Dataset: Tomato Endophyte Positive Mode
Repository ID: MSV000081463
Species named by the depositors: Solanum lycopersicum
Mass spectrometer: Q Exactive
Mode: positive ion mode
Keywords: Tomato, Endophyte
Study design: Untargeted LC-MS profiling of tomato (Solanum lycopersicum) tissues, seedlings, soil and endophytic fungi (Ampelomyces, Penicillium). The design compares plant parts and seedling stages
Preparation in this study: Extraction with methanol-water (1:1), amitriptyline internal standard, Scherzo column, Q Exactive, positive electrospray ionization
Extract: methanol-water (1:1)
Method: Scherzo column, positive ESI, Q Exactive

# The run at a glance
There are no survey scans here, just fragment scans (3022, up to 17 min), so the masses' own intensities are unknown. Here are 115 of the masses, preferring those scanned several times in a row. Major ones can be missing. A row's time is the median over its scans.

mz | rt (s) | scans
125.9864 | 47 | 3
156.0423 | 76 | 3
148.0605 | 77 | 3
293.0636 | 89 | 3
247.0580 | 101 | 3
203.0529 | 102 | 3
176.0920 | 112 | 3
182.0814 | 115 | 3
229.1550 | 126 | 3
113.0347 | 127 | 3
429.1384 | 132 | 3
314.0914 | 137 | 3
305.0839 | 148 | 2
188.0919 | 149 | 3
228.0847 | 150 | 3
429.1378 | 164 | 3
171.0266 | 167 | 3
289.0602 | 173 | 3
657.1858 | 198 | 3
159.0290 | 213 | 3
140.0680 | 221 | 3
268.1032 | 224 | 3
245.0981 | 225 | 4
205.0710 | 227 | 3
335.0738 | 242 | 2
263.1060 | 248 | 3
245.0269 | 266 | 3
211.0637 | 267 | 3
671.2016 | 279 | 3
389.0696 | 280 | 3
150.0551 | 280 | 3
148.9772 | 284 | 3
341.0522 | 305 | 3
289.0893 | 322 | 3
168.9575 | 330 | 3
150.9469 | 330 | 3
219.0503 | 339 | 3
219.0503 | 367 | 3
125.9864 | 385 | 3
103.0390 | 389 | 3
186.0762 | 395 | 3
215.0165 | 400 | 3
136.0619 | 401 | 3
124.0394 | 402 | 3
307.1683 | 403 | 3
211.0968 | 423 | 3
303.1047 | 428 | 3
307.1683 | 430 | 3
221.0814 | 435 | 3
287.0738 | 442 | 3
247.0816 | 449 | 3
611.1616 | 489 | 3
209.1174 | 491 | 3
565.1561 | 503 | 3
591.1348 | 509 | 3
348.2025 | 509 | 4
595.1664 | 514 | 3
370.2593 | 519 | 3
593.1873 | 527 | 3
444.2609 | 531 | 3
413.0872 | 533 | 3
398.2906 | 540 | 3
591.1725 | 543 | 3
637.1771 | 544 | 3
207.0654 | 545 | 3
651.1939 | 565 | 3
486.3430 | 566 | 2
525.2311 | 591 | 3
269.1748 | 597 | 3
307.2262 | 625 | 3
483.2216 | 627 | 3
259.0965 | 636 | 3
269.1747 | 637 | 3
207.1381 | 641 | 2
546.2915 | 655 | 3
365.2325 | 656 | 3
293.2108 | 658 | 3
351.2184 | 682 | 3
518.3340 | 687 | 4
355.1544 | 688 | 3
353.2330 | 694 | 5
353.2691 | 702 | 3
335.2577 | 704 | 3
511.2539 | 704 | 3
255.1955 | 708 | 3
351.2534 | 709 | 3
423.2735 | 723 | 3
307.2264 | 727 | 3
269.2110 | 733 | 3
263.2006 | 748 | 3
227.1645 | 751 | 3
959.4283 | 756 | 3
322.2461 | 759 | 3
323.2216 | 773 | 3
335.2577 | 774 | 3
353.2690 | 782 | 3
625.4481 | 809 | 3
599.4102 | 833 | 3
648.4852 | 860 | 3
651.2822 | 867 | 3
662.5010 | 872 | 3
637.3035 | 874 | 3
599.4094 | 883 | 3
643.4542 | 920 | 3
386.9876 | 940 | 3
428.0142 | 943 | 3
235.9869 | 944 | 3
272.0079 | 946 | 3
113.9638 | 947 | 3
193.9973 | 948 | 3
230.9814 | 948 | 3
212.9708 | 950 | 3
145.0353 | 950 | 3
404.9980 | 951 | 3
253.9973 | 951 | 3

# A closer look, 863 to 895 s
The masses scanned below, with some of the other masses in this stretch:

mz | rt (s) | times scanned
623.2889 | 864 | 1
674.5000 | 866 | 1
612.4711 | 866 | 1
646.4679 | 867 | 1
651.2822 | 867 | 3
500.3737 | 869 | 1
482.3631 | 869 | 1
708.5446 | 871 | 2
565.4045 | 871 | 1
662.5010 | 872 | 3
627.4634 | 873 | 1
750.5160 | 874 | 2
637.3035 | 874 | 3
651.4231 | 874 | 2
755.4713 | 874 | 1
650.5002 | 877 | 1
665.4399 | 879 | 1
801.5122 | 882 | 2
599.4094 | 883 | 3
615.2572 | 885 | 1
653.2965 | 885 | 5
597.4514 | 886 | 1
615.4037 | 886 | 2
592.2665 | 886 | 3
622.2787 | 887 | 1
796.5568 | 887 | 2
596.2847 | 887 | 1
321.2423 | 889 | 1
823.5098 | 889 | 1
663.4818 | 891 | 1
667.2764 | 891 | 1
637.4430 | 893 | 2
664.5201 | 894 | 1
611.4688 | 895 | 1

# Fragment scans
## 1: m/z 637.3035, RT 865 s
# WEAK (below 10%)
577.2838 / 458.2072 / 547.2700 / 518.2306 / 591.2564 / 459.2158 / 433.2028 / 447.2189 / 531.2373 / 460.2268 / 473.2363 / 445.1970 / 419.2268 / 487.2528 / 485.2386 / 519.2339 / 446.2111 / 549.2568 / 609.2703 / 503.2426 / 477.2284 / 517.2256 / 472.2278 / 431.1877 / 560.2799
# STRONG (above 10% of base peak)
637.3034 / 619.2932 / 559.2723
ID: Mass differences fit H2O to 619.2932, C2H4O2 to 577.2838.

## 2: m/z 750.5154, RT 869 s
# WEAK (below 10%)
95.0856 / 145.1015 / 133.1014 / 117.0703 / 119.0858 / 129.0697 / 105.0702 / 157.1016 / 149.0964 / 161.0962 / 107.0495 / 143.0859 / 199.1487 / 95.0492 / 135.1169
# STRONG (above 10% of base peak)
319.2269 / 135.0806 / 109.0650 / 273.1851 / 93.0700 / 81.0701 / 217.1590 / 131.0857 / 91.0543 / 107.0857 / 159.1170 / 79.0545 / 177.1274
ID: Best ion formula, uncertain: C42H72NO10+. Another ion of the same compound would help confirm this.
Peaks: 79.0545 C6H7+; 81.0701 C6H9+; 91.0543 C7H7+; 93.0700 C7H9+; 95.0492 C6H7O+; 95.0856 C7H11+; 105.0702 C8H9+; 107.0495 C7H7O+; 107.0857 C8H11+; 109.0650 C7H9O+; 117.0703 C9H9+; 119.0858 C9H11+; 129.0697 C10H9+; 131.0857 C10H11+; 133.1014 C10H13+; 135.0806 C9H11O+; 135.1169 C10H15+; 143.0859 C11H11+; 145.1015 C11H13+; 149.0964 C10H13O+; 157.1016 C12H13+; 159.1170 C12H15+; 161.0962 C11H13O+; 177.1274 C12H17O+; 199.1487 C15H19+; 217.1590 C15H21O+; 273.1851 C18H25O2+; 319.2269 C20H31O3+

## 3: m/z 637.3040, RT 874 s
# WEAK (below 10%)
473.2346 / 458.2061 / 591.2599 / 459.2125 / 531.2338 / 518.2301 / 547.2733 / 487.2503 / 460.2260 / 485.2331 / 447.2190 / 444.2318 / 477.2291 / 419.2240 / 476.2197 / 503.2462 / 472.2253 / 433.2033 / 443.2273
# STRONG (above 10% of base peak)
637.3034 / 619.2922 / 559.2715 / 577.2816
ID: Best ion formula, uncertain: C37H41N4O6+. This scan alone may not settle the call.
Peaks: 444.2318 C32H30NO+; 458.2061 C27H28N3O4+; 518.2301 C29H32N3O6+; 559.2715 C35H35N4O3+ loss of C2H6O3; 577.2816 C35H37N4O4+ loss of C2H4O2; 591.2599 C35H35N4O5+ loss of C2H6O; 619.2922 C37H39N4O5+ loss of H2O; 637.3034 precursor

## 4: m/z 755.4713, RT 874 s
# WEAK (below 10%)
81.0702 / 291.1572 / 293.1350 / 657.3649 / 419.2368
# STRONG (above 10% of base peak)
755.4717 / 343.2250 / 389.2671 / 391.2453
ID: Likely formula C42H68O10 ([M+Na]+, ion C42H68NaO10+).
Peaks: 343.2250 C20H32NaO3+; 389.2671 C22H38NaO4+; 391.2453 C21H36NaO5+; 755.4717 precursor

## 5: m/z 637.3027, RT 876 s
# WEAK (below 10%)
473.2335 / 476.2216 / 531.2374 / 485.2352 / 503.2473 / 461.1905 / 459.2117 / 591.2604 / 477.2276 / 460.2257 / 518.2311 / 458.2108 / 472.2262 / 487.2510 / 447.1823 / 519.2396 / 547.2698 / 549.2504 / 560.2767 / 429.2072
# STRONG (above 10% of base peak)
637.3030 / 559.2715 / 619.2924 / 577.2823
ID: Best ion formula, uncertain: C37H41N4O6+. This scan alone may not settle the call.
Peaks: 461.1905 C35H25O+; 476.2216 C32H30NO3+; 487.2510 C32H31N4O+; 559.2715 C35H35N4O3+ loss of C2H6O3; 577.2823 C35H37N4O4+ loss of C2H4O2; 591.2604 C35H35N4O5+ loss of C2H6O; 619.2924 C37H39N4O5+ loss of H2O; 637.3030 precursor

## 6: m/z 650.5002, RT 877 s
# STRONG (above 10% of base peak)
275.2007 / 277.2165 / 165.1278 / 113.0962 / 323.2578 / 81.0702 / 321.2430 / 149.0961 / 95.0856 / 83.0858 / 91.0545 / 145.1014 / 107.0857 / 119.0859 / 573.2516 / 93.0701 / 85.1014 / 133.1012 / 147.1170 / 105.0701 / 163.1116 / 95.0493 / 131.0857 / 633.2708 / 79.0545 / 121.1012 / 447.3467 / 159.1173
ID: Best ion formula, uncertain: C38H68NO7+. Another ion of the same compound would help confirm this.
Peaks: 79.0545 C6H7+; 81.0702 C6H9+; 83.0858 C6H11+; 85.1014 C6H13+; 91.0545 C7H7+; 93.0701 C7H9+; 95.0493 C6H7O+; 95.0856 C7H11+; 105.0701 C8H9+; 107.0857 C8H11+; 113.0962 C7H13O+; 119.0859 C9H11+; 121.1012 C9H13+; 131.0857 C10H11+; 133.1012 C10H13+; 145.1014 C11H13+; 147.1170 C11H15+; 149.0961 C10H13O+; 159.1173 C12H15+; 163.1116 C11H15O+; 165.1278 C11H17O+; 275.2007 C18H27O2+; 277.2165 C18H29O2+; 321.2430 C20H33O3+; 323.2578 C20H35O3+; 447.3467 C28H47O4+

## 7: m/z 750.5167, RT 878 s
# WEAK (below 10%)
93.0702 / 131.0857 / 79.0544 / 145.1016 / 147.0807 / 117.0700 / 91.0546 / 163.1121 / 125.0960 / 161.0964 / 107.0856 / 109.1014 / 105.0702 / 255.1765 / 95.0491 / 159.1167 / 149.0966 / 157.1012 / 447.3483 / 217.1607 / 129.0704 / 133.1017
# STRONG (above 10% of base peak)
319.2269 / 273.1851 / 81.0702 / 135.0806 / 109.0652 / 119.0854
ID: Elutes with scan 4, and together they fit one molecule, C42H68O10, as [M+Na]+ there and [M+NH4]+ here. So this ion is probably C42H72NO10+.
Peaks: 79.0544 C6H7+; 81.0702 C6H9+; 91.0546 C7H7+; 93.0702 C7H9+; 105.0702 C8H9+; 107.0856 C8H11+; 109.0652 C7H9O+; 109.1014 C8H13+; 117.0700 C9H9+; 119.0854 C9H11+; 125.0960 C8H13O+; 131.0857 C10H11+; 135.0806 C9H11O+; 145.1016 C11H13+; 147.0807 C10H11O+; 161.0964 C11H13O+; 163.1121 C11H15O+; 273.1851 C18H25O2+; 319.2269 C20H31O3+

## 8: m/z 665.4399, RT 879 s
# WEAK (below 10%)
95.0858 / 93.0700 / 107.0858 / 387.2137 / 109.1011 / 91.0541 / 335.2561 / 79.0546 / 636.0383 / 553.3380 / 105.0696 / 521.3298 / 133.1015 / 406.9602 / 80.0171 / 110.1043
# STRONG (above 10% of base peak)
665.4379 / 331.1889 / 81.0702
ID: Best ion formula, uncertain: C39H62NaO7+. Another ion of the same compound would help confirm this.
Peaks: 79.0546 C6H7+; 81.0702 C6H9+; 91.0541 C7H7+; 93.0700 C7H9+; 95.0858 C7H11+; 105.0696 C8H9+; 107.0858 C8H11+; 109.1011 C8H13+; 133.1015 C10H13+; 331.1889 C18H28NaO4+; 335.2561 C19H36NaO3+; 387.2137 C21H32NaO5+; 665.4379 precursor

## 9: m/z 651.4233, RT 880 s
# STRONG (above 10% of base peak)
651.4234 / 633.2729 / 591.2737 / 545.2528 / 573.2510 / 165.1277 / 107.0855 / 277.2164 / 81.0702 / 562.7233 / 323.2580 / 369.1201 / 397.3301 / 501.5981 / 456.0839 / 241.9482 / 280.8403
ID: Fragments with one fitting formula: 165.1277 C11H17O+, 107.0855 C8H11+, 81.0702 C6H9+.

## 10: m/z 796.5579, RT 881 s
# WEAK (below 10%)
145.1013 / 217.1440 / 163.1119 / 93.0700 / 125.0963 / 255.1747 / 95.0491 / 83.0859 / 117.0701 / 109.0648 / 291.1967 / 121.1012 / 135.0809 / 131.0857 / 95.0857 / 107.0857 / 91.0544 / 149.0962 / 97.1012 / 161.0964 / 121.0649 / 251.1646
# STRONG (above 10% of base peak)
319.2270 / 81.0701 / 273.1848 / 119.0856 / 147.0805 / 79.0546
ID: Likely formula C42H79NO11 ([M+Na]+, ion C42H79NNaO11+). This scan alone may not settle the call.
Ranked candidates for C42H79NO11 [M+Na]+: Rhizoleucinoside, CCCCCCCC(CC(=O)NC(CO)CC(C)C)OC(=O)CC(CCCCCCC)OC(=O)CC(CCCCCCC)OC1OC(C)C(O)C(O)C1O 0.47; none of these 0.53
Peaks: 79.0546 C6H7+; 81.0701 C6H9+; 83.0859 C6H11+; 91.0544 C7H7+; 93.0700 C7H9+; 95.0491 C6H7O+; 95.0857 C7H11+; 97.1012 C7H13+; 107.0857 C8H11+; 109.0648 C7H9O+; 117.0701 C9H9+; 119.0856 C9H11+; 121.0649 C8H9O+; 121.1012 C9H13+; 125.0963 C8H13O+; 131.0857 C10H11+; 135.0809 C9H11O+; 145.1013 C11H13+; 147.0805 C10H11O+; 149.0962 C10H13O+; 161.0964 C11H13O+; 163.1119 C11H15O+; 217.1440 C11H21O4+; 251.1646 C15H23O3+; 255.1747 C18H23O+; 273.1848 C18H25O2+; 291.1967 C18H27O3+; 319.2270 C20H31O3+

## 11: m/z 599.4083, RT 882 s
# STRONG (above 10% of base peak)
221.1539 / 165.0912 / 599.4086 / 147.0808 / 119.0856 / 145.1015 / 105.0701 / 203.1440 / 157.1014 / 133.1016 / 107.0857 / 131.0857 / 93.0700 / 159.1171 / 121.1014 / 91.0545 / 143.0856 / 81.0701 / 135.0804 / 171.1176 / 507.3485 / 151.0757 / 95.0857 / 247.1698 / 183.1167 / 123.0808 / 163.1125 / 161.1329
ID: Best ion formula, uncertain: C40H55O4+.
Peaks: 81.0701 C6H9+; 91.0545 C7H7+; 93.0700 C7H9+; 95.0857 C7H11+; 105.0701 C8H9+; 107.0857 C8H11+; 119.0856 C9H11+; 121.1014 C9H13+; 123.0808 C8H11O+; 131.0857 C10H11+; 133.1016 C10H13+; 135.0804 C9H11O+; 143.0856 C11H11+; 145.1015 C11H13+; 147.0808 C10H11O+; 151.0757 C9H11O2+; 157.1014 C12H13+; 159.1171 C12H15+; 161.1329 C12H17+; 163.1125 C11H15O+; 165.0912 C10H13O2+; 171.1176 C13H15+; 183.1167 C14H15+; 203.1440 C14H19O+; 221.1539 C14H21O2+; 247.1698 C16H23O2+; 507.3485 C33H47O4+ loss of C7H8; 599.4086 precursor

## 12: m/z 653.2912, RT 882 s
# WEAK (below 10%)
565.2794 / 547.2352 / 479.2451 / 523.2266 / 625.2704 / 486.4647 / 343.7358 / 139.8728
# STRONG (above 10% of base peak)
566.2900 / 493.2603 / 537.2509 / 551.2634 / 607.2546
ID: Candidate ion formulas, none certain: C34H46NaO11+, score 0.22.

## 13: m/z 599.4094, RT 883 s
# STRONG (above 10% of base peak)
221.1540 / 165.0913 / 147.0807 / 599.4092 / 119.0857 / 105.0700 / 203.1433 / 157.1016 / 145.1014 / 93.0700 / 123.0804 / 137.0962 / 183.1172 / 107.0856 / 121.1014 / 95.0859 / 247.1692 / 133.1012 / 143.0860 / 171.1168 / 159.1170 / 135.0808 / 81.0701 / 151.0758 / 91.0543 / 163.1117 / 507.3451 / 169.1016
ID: Best ion formula, uncertain: C40H55O4+.
Peaks: 81.0701 C6H9+; 91.0543 C7H7+; 93.0700 C7H9+; 95.0859 C7H11+; 105.0700 C8H9+; 107.0856 C8H11+; 119.0857 C9H11+; 121.1014 C9H13+; 123.0804 C8H11O+; 133.1012 C10H13+; 135.0808 C9H11O+; 137.0962 C9H13O+; 143.0860 C11H11+; 145.1014 C11H13+; 147.0807 C10H11O+; 151.0758 C9H11O2+; 157.1016 C12H13+; 159.1170 C12H15+; 163.1117 C11H15O+; 165.0913 C10H13O2+; 169.1016 C13H13+; 171.1168 C13H15+; 183.1172 C14H15+; 203.1433 C14H19O+; 221.1540 C14H21O2+; 247.1692 C16H23O2+; 599.4092 precursor

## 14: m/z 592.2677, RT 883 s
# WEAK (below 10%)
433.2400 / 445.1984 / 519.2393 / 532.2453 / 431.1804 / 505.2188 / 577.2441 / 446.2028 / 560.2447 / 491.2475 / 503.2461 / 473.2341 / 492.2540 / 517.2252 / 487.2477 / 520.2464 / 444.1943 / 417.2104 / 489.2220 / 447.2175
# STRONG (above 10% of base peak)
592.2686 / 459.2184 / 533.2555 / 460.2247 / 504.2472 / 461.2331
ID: Mass differences fit C2H4O2 to 532.2453, C5H8O4 to 460.2247.

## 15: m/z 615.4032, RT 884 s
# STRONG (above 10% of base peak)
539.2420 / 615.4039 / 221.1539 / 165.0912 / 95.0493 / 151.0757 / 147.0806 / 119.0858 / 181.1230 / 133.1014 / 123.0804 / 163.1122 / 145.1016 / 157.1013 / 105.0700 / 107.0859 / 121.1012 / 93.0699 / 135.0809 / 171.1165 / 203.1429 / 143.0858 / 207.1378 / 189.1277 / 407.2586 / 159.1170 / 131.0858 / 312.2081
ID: Fragments with one fitting formula: 171.1165 C13H15+, 163.1122 C11H15O+, 159.1170 C12H15+, 157.1013 C12H13+, 145.1016 C11H13+, 143.0858 C11H11+, 135.0809 C9H11O+, 133.1014 C10H13+, 131.0858 C10H11+, 123.0804 C8H11O+, 121.1012 C9H13+, 119.0858 C9H11+, 107.0859 C8H11+, 105.0700 C8H9+, 95.0493 C6H7O+, 93.0699 C7H9+.

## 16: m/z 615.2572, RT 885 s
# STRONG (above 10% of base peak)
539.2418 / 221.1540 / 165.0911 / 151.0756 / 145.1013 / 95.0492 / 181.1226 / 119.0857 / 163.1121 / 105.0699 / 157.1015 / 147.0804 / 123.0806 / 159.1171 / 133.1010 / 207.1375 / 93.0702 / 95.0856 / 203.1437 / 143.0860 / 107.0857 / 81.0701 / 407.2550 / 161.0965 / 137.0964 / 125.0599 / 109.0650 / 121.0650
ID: Fragments with one fitting formula: 163.1121 C11H15O+, 159.1171 C12H15+, 157.1015 C12H13+, 145.1013 C11H13+, 143.0860 C11H11+, 137.0964 C9H13O+, 133.1010 C10H13+, 125.0599 C7H9O2+, 123.0806 C8H11O+, 121.0650 C8H9O+, 119.0857 C9H11+, 109.0650 C7H9O+, 107.0857 C8H11+, 105.0699 C8H9+, 95.0856 C7H11+, 95.0492 C6H7O+, 93.0702 C7H9+, 81.0701 C6H9+. Candidate ion formulas, none certain: C36H39O9+, score 0.11.

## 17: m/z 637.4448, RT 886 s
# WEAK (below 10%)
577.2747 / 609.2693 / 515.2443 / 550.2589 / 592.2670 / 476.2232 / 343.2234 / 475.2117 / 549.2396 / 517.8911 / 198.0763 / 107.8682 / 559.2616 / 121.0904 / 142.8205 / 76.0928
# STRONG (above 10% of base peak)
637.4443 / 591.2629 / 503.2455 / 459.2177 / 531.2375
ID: Ion formula C38H62NaO6+; adduct and structure open. Another ion of the same compound would help confirm this.

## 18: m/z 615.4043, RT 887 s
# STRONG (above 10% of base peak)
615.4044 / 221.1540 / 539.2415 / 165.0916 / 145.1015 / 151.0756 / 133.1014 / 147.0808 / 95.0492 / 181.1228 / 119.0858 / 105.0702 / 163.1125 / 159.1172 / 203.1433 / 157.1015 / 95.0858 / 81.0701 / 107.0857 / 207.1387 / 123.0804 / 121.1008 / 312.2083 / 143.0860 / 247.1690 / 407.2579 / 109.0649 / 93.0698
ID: Fragments with one fitting formula: 165.0916 C10H13O2+, 163.1125 C11H15O+, 159.1172 C12H15+, 157.1015 C12H13+, 145.1015 C11H13+, 143.0860 C11H11+, 133.1014 C10H13+, 121.1008 C9H13+, 119.0858 C9H11+, 109.0649 C7H9O+, 107.0857 C8H11+, 105.0702 C8H9+, 95.0858 C7H11+, 95.0492 C6H7O+, 93.0698 C7H9+, 81.0701 C6H9+.

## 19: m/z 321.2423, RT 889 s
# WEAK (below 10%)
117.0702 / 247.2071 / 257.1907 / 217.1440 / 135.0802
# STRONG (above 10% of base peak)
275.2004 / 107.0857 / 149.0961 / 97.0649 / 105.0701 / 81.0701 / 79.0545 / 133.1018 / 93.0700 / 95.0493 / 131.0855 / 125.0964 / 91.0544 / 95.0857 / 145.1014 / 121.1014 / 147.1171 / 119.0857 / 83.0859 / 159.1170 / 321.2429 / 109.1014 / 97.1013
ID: Tentatively the lipid FA 18:4;O ethyl ester (C20H32O3, [M+H]+).
Peaks: 79.0545 C6H7+; 81.0701 C6H9+; 83.0859 C6H11+; 91.0544 C7H7+; 93.0700 C7H9+; 95.0493 C6H7O+; 95.0857 C7H11+; 97.0649 C6H9O+; 97.1013 C7H13+; 105.0701 C8H9+; 107.0857 C8H11+; 109.1014 C8H13+; 117.0702 C9H9+; 119.0857 C9H11+; 121.1014 C9H13+; 125.0964 C8H13O+; 131.0855 C10H11+; 133.1018 C10H13+; 135.0802 C9H11O+; 145.1014 C11H13+; 147.1171 C11H15+; 149.0961 C10H13O+; 159.1170 C12H15+; 247.2071 C17H27O+ loss of C3H6O2; 257.1907 C18H25O+; 275.2004 C18H27O2+ loss of C2H6O; 321.2429 precursor

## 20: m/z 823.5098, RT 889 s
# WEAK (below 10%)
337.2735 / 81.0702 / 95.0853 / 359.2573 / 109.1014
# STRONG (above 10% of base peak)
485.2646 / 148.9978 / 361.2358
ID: Fragments with one fitting formula: 95.0853 C7H11+, 81.0702 C6H9+.

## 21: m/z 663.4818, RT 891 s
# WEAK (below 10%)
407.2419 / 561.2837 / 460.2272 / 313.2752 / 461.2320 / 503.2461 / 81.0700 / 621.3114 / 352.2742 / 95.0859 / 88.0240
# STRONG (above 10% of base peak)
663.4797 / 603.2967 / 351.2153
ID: Likely formula C37H68O8 ([M+Na]+, ion C37H68NaO8+). Another ion of the same compound would help confirm this.
Peaks: 81.0700 C6H9+; 95.0859 C7H11+; 313.2752 C19H37O3+; 351.2153 C18H32NaO5+; 407.2419 C21H36NaO6+; 663.4797 precursor

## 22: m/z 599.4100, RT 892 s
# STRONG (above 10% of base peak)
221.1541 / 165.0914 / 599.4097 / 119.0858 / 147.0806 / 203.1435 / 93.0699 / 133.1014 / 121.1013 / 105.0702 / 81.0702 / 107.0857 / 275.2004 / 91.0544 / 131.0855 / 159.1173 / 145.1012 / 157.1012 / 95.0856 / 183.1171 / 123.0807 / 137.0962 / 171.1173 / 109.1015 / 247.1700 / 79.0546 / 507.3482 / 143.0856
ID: Best ion formula, uncertain: C40H55O4+.
Peaks: 79.0546 C6H7+; 81.0702 C6H9+; 91.0544 C7H7+; 93.0699 C7H9+; 95.0856 C7H11+; 105.0702 C8H9+; 107.0857 C8H11+; 109.1015 C8H13+; 119.0858 C9H11+; 121.1013 C9H13+; 123.0807 C8H11O+; 131.0855 C10H11+; 133.1014 C10H13+; 137.0962 C9H13O+; 143.0856 C11H11+; 145.1012 C11H13+; 147.0806 C10H11O+; 157.1012 C12H13+; 159.1173 C12H15+; 165.0914 C10H13O2+; 171.1173 C13H15+; 183.1171 C14H15+; 203.1435 C14H19O+; 221.1541 C14H21O2+; 247.1700 C16H23O2+; 275.2004 C18H27O2+; 507.3482 C33H47O4+ loss of C7H8; 599.4097 precursor

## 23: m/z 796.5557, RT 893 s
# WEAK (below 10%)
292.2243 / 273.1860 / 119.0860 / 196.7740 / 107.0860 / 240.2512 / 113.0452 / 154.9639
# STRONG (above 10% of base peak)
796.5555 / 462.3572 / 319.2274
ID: [M+Na]+ of C42H79NO11; a weak lead is Rhizoleucinoside, CCCCCCCC(CC(=O)NC(CO)CC(C)C)OC(=O)CC(CCCCCCC)OC(=O)CC(CCCCCCC)OC1OC(C)C(O)C(O)C1O or something close to it. Likely class: Fatty Acyls. This scan alone may not settle the call.
Peaks: 107.0860 C8H11+; 119.0860 C9H11+; 273.1860 C18H25O2+; 292.2243 C16H31NNaO2+; 319.2274 C20H31O3+; 796.5555 precursor

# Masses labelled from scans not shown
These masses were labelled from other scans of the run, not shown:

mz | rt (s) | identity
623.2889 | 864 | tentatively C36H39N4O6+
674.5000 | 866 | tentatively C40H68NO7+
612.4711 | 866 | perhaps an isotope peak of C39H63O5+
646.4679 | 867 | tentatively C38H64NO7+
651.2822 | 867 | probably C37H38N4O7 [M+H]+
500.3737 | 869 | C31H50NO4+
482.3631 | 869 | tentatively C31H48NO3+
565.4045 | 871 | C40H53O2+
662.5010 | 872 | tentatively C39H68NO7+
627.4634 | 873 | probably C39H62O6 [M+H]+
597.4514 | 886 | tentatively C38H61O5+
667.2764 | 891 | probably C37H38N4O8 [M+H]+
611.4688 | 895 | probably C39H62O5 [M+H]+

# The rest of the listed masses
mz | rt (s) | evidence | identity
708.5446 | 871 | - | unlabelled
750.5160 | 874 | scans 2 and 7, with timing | probably [M+NH4]+ of the molecule that gives 755.4713 (C42H68O10)
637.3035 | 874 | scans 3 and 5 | tentatively C37H41N4O6+
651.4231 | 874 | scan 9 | unlabelled
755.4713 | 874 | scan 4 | probably C42H68O10 [M+Na]+
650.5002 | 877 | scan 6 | tentatively C38H68NO7+
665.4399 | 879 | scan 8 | tentatively C39H62NaO7+
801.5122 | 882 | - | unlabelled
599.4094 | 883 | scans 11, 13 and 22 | tentatively C40H55O4+
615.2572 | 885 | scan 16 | unlabelled
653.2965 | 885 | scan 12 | unlabelled
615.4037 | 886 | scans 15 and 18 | unlabelled
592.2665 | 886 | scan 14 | unlabelled
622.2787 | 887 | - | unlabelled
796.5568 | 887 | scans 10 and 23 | tentatively Rhizoleucinoside or an isomer, C42H79NO11 [M+Na]+
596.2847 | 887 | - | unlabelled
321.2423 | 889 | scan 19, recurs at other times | tentatively FA 18:4;O ethyl ester, C20H32O3 [M+H]+ (perhaps background, or a peak's tail)
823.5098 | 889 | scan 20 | unlabelled
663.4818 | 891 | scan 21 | probably C37H68O8 [M+Na]+
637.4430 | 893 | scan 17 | probably C38H62NaO6+
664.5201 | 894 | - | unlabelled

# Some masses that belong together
- At 874 s, 2 masses probably come from one molecule, C42H68O10: 755.4713 [M+Na]+ and 750.5160 [M+NH4]+.